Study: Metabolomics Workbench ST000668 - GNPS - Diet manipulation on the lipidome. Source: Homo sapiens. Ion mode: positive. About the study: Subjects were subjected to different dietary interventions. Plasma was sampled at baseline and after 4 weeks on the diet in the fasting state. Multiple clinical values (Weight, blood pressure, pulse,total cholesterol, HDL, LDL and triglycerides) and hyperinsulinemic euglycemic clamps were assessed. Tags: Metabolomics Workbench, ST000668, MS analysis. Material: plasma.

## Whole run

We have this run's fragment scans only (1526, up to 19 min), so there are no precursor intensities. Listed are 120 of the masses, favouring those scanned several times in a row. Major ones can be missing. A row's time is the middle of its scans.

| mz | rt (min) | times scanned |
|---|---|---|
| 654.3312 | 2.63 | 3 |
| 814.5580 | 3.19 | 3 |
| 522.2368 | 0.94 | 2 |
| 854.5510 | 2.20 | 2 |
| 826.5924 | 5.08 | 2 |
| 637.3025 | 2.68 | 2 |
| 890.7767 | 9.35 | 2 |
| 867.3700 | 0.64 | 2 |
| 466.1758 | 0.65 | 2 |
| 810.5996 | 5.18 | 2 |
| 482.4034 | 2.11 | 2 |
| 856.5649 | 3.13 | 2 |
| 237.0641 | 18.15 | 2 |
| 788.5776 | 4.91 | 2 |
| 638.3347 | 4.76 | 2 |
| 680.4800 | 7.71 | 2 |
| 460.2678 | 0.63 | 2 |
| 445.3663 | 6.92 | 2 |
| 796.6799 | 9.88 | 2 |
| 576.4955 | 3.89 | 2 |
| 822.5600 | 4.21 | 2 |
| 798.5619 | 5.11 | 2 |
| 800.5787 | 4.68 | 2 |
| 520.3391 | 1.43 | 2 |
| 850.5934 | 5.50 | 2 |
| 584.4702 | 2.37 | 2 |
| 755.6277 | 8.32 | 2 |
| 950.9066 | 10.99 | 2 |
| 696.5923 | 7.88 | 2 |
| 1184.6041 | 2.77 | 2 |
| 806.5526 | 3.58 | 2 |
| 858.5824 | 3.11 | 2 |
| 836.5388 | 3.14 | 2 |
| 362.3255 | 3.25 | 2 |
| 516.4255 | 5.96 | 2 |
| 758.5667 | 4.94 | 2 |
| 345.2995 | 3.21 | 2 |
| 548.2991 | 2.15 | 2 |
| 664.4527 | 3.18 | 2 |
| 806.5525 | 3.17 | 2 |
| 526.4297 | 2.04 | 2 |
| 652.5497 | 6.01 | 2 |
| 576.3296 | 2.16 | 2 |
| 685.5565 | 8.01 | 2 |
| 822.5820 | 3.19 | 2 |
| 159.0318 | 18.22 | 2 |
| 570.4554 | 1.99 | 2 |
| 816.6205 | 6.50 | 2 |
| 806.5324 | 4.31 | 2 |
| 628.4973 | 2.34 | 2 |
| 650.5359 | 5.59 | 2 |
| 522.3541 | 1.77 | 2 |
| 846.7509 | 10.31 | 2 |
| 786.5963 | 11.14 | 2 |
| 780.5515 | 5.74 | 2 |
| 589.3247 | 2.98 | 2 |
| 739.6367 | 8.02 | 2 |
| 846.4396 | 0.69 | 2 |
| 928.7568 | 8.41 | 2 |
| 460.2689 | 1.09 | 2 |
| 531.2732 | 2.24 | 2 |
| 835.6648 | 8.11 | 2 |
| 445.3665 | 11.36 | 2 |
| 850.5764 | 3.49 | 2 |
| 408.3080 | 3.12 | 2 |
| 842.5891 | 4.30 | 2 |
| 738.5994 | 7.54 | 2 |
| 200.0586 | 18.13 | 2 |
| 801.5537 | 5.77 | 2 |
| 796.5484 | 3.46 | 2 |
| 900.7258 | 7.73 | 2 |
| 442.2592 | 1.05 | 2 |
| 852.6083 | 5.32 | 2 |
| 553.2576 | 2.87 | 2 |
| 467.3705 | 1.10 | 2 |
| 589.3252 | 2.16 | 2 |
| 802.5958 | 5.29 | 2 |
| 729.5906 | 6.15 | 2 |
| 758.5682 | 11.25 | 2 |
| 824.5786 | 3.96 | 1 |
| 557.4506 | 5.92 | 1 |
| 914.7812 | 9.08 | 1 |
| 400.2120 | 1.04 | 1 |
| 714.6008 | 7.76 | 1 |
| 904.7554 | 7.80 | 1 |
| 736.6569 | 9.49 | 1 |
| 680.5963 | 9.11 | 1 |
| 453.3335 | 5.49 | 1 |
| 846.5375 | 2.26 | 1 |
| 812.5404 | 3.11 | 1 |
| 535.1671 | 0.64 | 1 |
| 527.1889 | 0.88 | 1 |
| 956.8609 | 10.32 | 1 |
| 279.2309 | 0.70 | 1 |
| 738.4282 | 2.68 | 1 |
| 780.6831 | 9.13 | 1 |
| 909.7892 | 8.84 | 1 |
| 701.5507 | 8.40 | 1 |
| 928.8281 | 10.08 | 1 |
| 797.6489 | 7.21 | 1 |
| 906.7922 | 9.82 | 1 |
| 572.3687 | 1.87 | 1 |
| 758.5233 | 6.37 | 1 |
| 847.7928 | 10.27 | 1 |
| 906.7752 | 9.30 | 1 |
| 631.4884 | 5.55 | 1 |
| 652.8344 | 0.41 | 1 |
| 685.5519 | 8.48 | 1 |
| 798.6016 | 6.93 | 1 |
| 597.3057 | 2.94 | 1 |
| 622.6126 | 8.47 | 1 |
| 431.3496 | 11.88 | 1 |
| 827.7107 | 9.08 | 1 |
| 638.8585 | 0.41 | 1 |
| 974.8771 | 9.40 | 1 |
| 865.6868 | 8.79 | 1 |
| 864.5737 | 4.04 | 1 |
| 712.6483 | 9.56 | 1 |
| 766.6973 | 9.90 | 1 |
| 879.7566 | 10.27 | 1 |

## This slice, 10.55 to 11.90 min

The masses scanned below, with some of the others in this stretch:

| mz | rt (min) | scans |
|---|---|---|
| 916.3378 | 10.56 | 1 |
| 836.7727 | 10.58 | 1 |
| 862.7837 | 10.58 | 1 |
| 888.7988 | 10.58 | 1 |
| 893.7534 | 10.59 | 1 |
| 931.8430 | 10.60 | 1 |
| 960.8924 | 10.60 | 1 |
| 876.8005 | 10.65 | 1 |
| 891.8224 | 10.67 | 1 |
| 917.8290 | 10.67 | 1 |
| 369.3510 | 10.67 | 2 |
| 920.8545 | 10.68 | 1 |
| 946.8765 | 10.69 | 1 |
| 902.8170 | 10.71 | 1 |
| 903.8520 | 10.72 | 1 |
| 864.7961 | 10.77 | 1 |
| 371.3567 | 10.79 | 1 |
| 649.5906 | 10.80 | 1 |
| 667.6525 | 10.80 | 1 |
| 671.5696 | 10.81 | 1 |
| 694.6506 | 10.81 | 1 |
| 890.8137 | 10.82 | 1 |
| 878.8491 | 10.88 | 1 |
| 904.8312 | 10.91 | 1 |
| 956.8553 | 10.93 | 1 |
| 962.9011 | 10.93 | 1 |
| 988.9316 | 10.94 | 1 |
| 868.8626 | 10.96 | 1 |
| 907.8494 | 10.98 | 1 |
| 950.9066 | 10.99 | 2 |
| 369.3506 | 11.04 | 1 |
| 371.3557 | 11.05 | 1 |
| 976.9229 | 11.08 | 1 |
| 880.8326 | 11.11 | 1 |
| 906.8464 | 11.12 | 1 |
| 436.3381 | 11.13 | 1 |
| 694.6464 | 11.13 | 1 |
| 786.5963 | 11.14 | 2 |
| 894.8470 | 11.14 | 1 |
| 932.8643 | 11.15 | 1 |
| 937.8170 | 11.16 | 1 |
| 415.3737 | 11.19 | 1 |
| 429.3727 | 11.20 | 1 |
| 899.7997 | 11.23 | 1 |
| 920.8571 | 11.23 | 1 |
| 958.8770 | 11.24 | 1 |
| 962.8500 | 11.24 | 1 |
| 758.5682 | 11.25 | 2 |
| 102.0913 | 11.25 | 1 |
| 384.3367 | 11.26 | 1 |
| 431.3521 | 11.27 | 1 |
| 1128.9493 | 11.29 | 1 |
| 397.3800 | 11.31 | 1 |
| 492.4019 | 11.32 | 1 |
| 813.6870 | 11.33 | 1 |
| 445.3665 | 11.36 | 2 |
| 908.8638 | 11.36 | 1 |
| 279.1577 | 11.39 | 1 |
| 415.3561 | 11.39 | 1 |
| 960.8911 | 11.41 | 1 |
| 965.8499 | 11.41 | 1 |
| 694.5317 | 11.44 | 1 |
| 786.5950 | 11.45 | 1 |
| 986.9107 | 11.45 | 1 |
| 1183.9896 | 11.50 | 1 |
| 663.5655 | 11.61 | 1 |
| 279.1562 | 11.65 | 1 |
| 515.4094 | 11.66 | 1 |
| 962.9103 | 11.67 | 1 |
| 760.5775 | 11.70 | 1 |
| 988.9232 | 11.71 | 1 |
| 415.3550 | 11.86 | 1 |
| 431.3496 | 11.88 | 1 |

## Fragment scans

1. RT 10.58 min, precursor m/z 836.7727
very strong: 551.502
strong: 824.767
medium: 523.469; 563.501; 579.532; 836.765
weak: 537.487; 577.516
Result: The ion is C52H102NO6+.
Peaks:
  m/z 836.765 precursor
  m/z 579.532 C37H71O4+
  m/z 563.501 C36H67O4+
  m/z 551.502 C35H67O4+
  m/z 537.487 C34H65O4+
  m/z 523.469 C33H63O4+

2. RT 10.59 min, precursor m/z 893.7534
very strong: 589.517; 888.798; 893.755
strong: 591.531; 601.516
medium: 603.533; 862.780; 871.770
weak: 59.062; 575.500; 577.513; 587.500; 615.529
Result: The ion is C56H102NaO6+. Likely class: Glycerolipids. This ion alone may not settle the call.
Peaks:
  m/z 893.755 precursor
  m/z 615.529 C38H72NaO4+

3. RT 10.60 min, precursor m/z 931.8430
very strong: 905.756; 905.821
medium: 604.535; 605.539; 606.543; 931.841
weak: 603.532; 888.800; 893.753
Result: Best ion formula, uncertain: C58H111N2O6+. This ion alone may not settle the call.

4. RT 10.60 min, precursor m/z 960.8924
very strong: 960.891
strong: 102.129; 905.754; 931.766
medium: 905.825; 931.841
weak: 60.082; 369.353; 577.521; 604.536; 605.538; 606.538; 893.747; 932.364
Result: Best ion formula, uncertain: C61H118NO6+. A better scan would help confirm this.

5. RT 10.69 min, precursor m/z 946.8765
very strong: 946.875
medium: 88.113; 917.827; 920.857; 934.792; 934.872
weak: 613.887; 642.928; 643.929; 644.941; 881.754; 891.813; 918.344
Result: Best ion formula, uncertain: C60H116NO6+. A better scan would help confirm this.

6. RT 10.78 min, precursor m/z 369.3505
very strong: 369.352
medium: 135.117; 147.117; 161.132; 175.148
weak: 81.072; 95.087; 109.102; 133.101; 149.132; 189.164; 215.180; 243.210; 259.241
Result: The ion is C27H45+. Likely class: Steroids and steroid derivatives.
Peaks:
  m/z 369.352 precursor
  m/z 259.241 C19H31+ (C8H14 lost)
  m/z 243.210 C18H27+ (C9H18 lost)
  m/z 215.180 C16H23+ (C11H22 lost)
  m/z 189.164 C14H21+ (C13H24 lost)
  m/z 175.148 C13H19+ (C14H26 lost)
  m/z 161.132 C12H17+
  m/z 149.132 C11H17+
  m/z 147.117 C11H15+
  m/z 135.117 C10H15+
  m/z 133.101 C10H13+

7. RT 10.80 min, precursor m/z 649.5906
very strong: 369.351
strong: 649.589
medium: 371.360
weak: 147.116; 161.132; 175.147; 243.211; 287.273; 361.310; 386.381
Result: A weak lead: CE 18:2, C45H76O2, [M+H]+.
Peaks:
  m/z 649.589 precursor
  m/z 369.351 C27H45+

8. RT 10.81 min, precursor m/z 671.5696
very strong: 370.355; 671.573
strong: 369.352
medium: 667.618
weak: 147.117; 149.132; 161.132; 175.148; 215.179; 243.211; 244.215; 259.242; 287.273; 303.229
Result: Comes out with scan 7, and together they fit one molecule, C45H76O2, as [M+H]+ there and [M+Na]+ here. A weak lead: CE 18:2, C45H76O2, [M+Na]+.
Peaks:
  m/z 671.573 precursor
  m/z 369.352 C27H45+
  m/z 303.229 C18H32NaO2+
  m/z 161.132 C12H17+
  m/z 147.117 C11H15+

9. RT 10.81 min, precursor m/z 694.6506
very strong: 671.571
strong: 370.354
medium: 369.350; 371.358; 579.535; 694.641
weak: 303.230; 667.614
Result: The ion is C47H84NO2+. Some main peaks are unassigned, so the spectrum may be mixed.

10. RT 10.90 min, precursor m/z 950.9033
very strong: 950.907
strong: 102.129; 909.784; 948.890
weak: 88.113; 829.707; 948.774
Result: Best ion formula, uncertain: C60H120NO6+. A better scan would help confirm this.

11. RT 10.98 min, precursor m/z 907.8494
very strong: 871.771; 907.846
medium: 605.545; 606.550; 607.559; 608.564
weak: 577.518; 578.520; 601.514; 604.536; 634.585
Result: Best ion formula, uncertain: C57H112NO6+. The selected precursor is its M+1 isotope peak.

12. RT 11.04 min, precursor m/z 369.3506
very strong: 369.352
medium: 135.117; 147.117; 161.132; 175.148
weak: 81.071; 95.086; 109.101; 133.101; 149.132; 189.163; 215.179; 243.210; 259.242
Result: The ion is C27H45+.
Peaks:
  m/z 369.352 precursor
  m/z 259.242 C19H31+ (C8H14 lost)
  m/z 243.210 C18H27+ (C9H18 lost)
  m/z 215.179 C16H23+ (C11H22 lost)
  m/z 189.163 C14H21+ (C13H24 lost)
  m/z 175.148 C13H19+ (C14H26 lost)
  m/z 161.132 C12H17+
  m/z 149.132 C11H17+
  m/z 147.117 C11H15+
  m/z 135.117 C10H15+
  m/z 133.101 C10H13+
  m/z 109.101 C8H13+

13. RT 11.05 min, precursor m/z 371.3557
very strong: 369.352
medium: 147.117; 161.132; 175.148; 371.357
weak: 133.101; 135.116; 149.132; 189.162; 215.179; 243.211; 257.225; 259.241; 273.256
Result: Small ions: 161.132 C12H17+, 147.117 C11H15+. Formula: undetermined. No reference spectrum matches.

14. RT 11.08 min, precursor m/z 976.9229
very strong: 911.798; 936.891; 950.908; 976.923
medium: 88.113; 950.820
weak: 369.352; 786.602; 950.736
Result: Best ion formula, uncertain: C62H122NO6+.
Peaks:
  m/z 976.923 precursor
  m/z 950.908 C60H120NO6+ (C2H2 lost)
  m/z 936.891 C59H118NO6+ (C3H4 lost)
  m/z 369.352 C27H45+

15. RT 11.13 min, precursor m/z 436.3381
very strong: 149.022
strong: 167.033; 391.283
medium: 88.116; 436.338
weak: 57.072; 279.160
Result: Best ion formula, uncertain: C26H46NO4+. A better scan would help confirm this. Some main peaks are unassigned, so the spectrum may be mixed.

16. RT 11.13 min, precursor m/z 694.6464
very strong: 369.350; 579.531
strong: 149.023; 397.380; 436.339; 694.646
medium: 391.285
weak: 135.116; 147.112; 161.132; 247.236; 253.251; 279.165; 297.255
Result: Lipid: CE 20:2 (C47H80O2, [M+NH4]+).
Peaks:
  m/z 694.646 precursor
  m/z 397.380 C29H49+
  m/z 369.350 C27H45+
  m/z 161.132 C12H17+

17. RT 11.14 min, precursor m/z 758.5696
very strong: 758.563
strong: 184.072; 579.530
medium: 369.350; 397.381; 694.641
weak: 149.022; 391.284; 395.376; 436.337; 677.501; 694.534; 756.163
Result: phosphatidylcholine; PC 34:2; C42H80NO8P; [M+H]+.
Peaks:
  m/z 758.563 precursor
  m/z 694.534 C37H77NO8P+ (C5H4 lost)
  m/z 579.530 C37H71O4+ (C5H10NO4P lost)
  m/z 397.381 C29H49+
  m/z 391.284 C24H39O4+
  m/z 369.350 C27H45+
  m/z 184.072 C5H15NO4P+
  m/z 149.022 C8H5O3+

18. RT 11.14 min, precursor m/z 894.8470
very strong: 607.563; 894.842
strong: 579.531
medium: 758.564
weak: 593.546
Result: triacylglycerol; TG 53:0; C56H108O6; [M+NH4]+.
Peaks:
  m/z 894.842 precursor
  m/z 607.563 C39H75O4+
  m/z 593.546 C38H73O4+
  m/z 579.531 C37H71O4+

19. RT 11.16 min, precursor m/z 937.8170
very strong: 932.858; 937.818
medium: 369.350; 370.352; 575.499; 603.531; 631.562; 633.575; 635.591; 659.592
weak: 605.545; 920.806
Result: Best ion formula, uncertain: C59H110NaO6+.

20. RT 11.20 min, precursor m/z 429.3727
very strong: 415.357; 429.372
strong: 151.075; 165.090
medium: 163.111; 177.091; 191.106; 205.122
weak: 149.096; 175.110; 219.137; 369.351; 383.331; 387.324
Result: The ion is C29H49O2+. Likely class: Prenol lipids.
Peaks:
  m/z 429.372 precursor
  m/z 415.357 C28H47O2+ (CH2 lost)
  m/z 219.137 C14H19O2+
  m/z 205.122 C13H17O2+
  m/z 191.106 C12H15O2+
  m/z 177.091 C11H13O2+
  m/z 165.090 C10H13O2+
  m/z 163.111 C11H15O+
  m/z 151.075 C9H11O2+
  m/z 149.096 C10H13O+

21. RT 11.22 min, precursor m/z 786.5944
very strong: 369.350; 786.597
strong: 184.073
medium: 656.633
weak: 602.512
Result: Best ion formula, uncertain: C44H85NO8P+. A better scan would help confirm this.
Peaks:
  m/z 786.597 precursor
  m/z 369.350 C27H45+
  m/z 184.073 C5H15NO4P+

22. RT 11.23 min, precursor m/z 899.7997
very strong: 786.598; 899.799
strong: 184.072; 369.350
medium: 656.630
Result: Elutes with scan 18, and together they fit one molecule, C56H108O6, as [M+NH4]+ there and [M+Na]+ here. The ion is then C56H108NaO6+.

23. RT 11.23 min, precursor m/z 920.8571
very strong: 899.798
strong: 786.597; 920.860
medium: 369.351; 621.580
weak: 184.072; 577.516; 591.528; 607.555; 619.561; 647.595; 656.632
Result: The ion is C58H114NO6+. A better scan would help confirm this. Some main peaks are unassigned, so the spectrum may be mixed.

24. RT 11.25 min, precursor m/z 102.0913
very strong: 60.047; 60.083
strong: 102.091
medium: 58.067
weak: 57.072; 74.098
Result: Best ion formula, uncertain: C5H12NO+.

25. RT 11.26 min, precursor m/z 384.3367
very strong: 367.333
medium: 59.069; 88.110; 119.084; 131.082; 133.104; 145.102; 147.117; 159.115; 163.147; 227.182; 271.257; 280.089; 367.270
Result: Small ions: 163.147 C12H19+, 147.117 C11H15+. Formula: undetermined. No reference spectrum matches.

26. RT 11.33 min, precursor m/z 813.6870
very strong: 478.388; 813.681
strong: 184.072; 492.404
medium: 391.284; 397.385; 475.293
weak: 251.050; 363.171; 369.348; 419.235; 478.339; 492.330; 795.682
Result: SM 42:2;O2, C47H93N2O6P, [M+H]+; sphingomyelin by its class-specific fragments. Only the total of carbons and double bonds is known.
Peaks:
  m/z 813.681 precursor
  m/z 475.293 C23H44N2O6P+
  m/z 397.385 C29H49+
  m/z 184.072 C5H15NO4P+

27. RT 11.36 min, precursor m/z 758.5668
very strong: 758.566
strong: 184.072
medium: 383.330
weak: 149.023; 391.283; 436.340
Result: phosphatidylcholine; PC 34:2; C42H80NO8P; [M+H]+. Only the total of carbons and double bonds is known.
Peaks:
  m/z 758.566 precursor
  m/z 436.340 C26H46NO4+
  m/z 391.283 C24H39O4+
  m/z 383.330 C27H43O+
  m/z 184.072 C5H15NO4P+
  m/z 149.023 C8H5O3+

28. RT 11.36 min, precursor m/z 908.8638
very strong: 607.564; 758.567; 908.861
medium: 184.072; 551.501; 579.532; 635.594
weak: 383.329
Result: Level 3: TG 54:0 | C57H110O6 | [M+NH4]+.
Peaks:
  m/z 908.861 precursor
  m/z 635.594 C41H79O4+
  m/z 607.564 C39H75O4+
  m/z 579.532 C37H71O4+
  m/z 551.501 C35H67O4+
  m/z 383.329 C27H43O+

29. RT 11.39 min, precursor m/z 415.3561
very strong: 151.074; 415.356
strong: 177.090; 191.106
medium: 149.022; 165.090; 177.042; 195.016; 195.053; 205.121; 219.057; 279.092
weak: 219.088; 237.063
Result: The ion is C28H47O2+.
Possible structures for C28H46O2 [M+H]+ (probability):
  CC(C)=CCCC(C)CCCC(C)CCCC1(C)CCc2cc(O)c(C)c(C)c2O1 (11%)
  CC(C)=CCCC(C)CCCC(C)CCCC1(C)CCc2c(C)c(O)cc(C)c2O1 (7%)
  not listed (82%)
Peaks:
  m/z 415.356 precursor
  m/z 205.121 C13H17O2+
  m/z 191.106 C12H15O2+
  m/z 177.090 C11H13O2+
  m/z 165.090 C10H13O2+
  m/z 151.074 C9H11O2+

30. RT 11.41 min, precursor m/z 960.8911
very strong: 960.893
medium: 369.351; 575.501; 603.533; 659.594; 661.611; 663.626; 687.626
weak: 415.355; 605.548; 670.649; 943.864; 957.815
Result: triacylglycerol; TG 58:2; C61H114O6; [M+NH4]+.
Peaks:
  m/z 960.893 precursor
  m/z 943.864 C61H115O6+ (NH3 lost)
  m/z 687.626 C45H83O4+
  m/z 670.649 C45H84NO2+
  m/z 663.626 C43H83O4+
  m/z 661.611 C43H81O4+
  m/z 659.594 C43H79O4+
  m/z 603.533 C39H71O4+
  m/z 575.501 C37H67O4+
  m/z 415.355 C28H47O2+
  m/z 369.351 C27H45+

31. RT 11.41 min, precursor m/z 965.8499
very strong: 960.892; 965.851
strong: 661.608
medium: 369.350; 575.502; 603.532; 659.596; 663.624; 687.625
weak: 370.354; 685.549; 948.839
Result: Elutes with scan 30, and together they fit one molecule, C61H114O6, as [M+NH4]+ there and [M+Na]+ here. The ion is then C61H114NaO6+.

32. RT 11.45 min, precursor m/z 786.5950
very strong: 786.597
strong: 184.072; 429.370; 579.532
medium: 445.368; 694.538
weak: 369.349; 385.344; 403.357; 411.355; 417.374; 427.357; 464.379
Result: Fragments are those of a phosphatidylcholine. Mass fits PC 36:2, C44H84NO8P, as [M+H]+.
Peaks:
  m/z 786.597 precursor
  m/z 694.538 C37H77NO8P+ (C7H8 lost)
  m/z 579.532 C37H71O4+
  m/z 445.368 C29H49O3+
  m/z 429.370 C29H49O2+
  m/z 427.357 C29H47O2+
  m/z 184.072 C5H15NO4P+

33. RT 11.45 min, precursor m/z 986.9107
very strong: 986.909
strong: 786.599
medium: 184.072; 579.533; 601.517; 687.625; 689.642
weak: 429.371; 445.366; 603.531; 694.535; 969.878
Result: triacylglycerol; TG 60:3; C63H116O6; [M+NH4]+.
Peaks:
  m/z 986.909 precursor
  m/z 969.878 C63H117O6+ (NH3 lost)
  m/z 689.642 C45H85O4+
  m/z 687.625 C45H83O4+
  m/z 601.517 C39H69O4+
  m/z 579.533 C37H71O4+
  m/z 429.371 C29H49O2+

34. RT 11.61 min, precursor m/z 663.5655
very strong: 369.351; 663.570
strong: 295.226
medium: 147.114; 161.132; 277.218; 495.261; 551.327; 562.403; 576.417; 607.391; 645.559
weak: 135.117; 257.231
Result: Best ion formula, uncertain: C45H75O3+. The call may need more than this one scan.
Peaks:
  m/z 663.570 precursor
  m/z 645.559 C45H73O2+ (H2O lost)
  m/z 369.351 C27H45+
  m/z 295.226 C18H31O3+
  m/z 161.132 C12H17+
  m/z 135.117 C10H15+

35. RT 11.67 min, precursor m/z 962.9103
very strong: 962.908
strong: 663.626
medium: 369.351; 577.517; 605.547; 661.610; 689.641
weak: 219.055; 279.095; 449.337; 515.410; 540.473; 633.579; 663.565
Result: Level 3: TG 58:1 | C61H116O6 | [M+NH4]+.
Peaks:
  m/z 962.908 precursor
  m/z 689.641 C45H85O4+
  m/z 663.626 C43H83O4+
  m/z 661.610 C43H81O4+
  m/z 605.547 C39H73O4+
  m/z 577.517 C37H69O4+
  m/z 369.351 C27H45+

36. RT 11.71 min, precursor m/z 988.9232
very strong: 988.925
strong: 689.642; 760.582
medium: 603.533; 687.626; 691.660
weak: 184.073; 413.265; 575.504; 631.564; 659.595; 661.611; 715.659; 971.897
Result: [M+NH4]+ of TG 60:2, C63H118O6 (rule-based lipid annotation).
Peaks:
  m/z 988.925 precursor
  m/z 715.659 C47H87O4+
  m/z 691.660 C45H87O4+
  m/z 689.642 C45H85O4+
  m/z 687.626 C45H83O4+
  m/z 631.564 C41H75O4+
  m/z 603.533 C39H71O4+
  m/z 575.504 C37H67O4+

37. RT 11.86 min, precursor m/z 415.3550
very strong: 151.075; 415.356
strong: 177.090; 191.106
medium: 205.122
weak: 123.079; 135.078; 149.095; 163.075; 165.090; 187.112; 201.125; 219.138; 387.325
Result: The ion is C28H47O2+.
Peaks:
  m/z 415.356 precursor
  m/z 387.325 C26H43O2+ (C2H4 lost)
  m/z 219.138 C14H19O2+ (C14H28 lost)
  m/z 205.122 C13H17O2+
  m/z 191.106 C12H15O2+
  m/z 177.090 C11H13O2+
  m/z 165.090 C10H13O2+
  m/z 151.075 C9H11O2+

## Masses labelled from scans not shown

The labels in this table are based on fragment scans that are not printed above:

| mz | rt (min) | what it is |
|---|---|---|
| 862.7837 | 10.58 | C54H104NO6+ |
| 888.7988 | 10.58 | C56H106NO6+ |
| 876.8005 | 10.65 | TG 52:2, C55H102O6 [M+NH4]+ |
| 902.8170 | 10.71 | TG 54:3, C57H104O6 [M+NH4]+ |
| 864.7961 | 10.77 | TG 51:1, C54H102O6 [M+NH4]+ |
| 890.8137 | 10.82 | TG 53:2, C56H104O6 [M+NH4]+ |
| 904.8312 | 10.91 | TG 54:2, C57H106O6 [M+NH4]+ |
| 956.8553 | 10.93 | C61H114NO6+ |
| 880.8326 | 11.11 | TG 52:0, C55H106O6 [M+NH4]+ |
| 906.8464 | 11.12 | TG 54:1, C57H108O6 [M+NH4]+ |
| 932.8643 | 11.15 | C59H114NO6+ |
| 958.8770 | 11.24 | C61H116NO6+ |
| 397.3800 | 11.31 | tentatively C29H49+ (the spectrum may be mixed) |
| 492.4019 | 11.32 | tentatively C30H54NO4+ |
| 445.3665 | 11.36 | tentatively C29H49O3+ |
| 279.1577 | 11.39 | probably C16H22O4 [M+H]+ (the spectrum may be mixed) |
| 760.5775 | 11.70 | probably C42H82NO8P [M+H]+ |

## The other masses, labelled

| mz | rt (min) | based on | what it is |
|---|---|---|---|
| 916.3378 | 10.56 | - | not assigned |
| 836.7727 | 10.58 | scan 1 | C52H102NO6+ |
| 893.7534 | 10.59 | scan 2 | probably C56H102NaO6+ |
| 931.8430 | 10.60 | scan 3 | tentatively C58H111N2O6+ |
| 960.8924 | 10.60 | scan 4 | tentatively C61H118NO6+ |
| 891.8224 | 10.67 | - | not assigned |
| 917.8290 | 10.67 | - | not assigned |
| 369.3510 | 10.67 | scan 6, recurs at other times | C27H45+ (perhaps background, or a peak's tail) |
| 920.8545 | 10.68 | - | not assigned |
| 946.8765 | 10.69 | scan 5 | tentatively C60H116NO6+ |
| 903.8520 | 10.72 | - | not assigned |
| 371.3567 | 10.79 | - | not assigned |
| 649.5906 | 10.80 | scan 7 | tentatively CE 18:2, C45H76O2 [M+H]+ |
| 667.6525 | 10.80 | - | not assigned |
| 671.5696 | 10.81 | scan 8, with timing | probably [M+Na]+ of the molecule that gives 649.5906 (tentatively CE 18:2) |
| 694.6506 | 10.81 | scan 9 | probably C47H84NO2+ (the spectrum may be mixed) |
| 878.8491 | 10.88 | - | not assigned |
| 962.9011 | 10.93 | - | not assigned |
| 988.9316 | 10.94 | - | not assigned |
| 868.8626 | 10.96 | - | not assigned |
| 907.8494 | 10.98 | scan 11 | perhaps an isotope peak of C57H112NO6+ |
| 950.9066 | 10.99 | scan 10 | tentatively C60H120NO6+ |
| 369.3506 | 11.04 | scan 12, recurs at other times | C27H45+ (perhaps background, or a peak's tail) |
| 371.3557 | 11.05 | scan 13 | not assigned |
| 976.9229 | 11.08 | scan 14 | tentatively C62H122NO6+ |
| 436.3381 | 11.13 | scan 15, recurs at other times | tentatively C26H46NO4+ (the spectrum may be mixed) (perhaps background, or a peak's tail) |
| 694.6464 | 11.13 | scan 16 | CE 20:2, C47H80O2 [M+NH4]+ |
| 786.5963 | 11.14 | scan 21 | tentatively C44H85NO8P+ |
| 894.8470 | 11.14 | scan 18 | TG 53:0, C56H108O6 [M+NH4]+ |
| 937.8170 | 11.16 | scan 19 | tentatively C59H110NaO6+ |
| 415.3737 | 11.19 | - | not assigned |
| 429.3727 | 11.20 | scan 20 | C29H49O2+ |
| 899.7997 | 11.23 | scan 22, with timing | probably [M+Na]+ of the molecule that gives 894.8470 (TG 53:0) |
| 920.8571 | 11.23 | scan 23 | probably C58H114NO6+ (the spectrum may be mixed) |
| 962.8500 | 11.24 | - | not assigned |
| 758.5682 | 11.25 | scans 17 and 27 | PC 34:2, C42H80NO8P [M+H]+ |
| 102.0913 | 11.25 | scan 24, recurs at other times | tentatively C5H12NO+ (perhaps background, or a peak's tail) |
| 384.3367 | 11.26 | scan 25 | not assigned |
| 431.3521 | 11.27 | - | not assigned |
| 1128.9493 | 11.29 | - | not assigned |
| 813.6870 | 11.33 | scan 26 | SM 42:2;O2, C47H93N2O6P [M+H]+ |
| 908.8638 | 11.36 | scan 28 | TG 54:0, C57H110O6 [M+NH4]+ |
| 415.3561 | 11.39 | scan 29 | C28H47O2+ |
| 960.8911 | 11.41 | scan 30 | TG 58:2, C61H114O6 [M+NH4]+ |
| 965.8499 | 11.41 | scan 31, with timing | probably [M+Na]+ of the molecule that gives 960.8911 (TG 58:2) |
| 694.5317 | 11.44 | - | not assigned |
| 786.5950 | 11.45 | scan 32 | PC 36:2, C44H84NO8P [M+H]+ |
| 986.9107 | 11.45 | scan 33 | TG 60:3, C63H116O6 [M+NH4]+ |
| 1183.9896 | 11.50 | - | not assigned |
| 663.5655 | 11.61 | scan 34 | tentatively C45H75O3+ |
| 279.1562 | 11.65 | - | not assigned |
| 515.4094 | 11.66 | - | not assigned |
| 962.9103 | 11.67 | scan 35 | TG 58:1, C61H116O6 [M+NH4]+ |
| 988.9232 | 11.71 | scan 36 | TG 60:2, C63H118O6 [M+NH4]+ |
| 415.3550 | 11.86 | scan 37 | C28H47O2+ |
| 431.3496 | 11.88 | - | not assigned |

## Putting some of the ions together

- At 10.80 min, 2 masses probably come from one molecule, tentatively CE 18:2 (C45H76O2): 649.5906 [M+H]+ and 671.5696 [M+Na]+.
- At 11.14 min, 2 masses probably come from one molecule, TG 53:0 (C56H108O6): 894.8470 [M+NH4]+ and 899.7997 [M+Na]+.
- At 11.41 min, 2 masses probably come from one molecule, TG 58:2 (C61H114O6): 960.8911 [M+NH4]+ and 965.8499 [M+Na]+.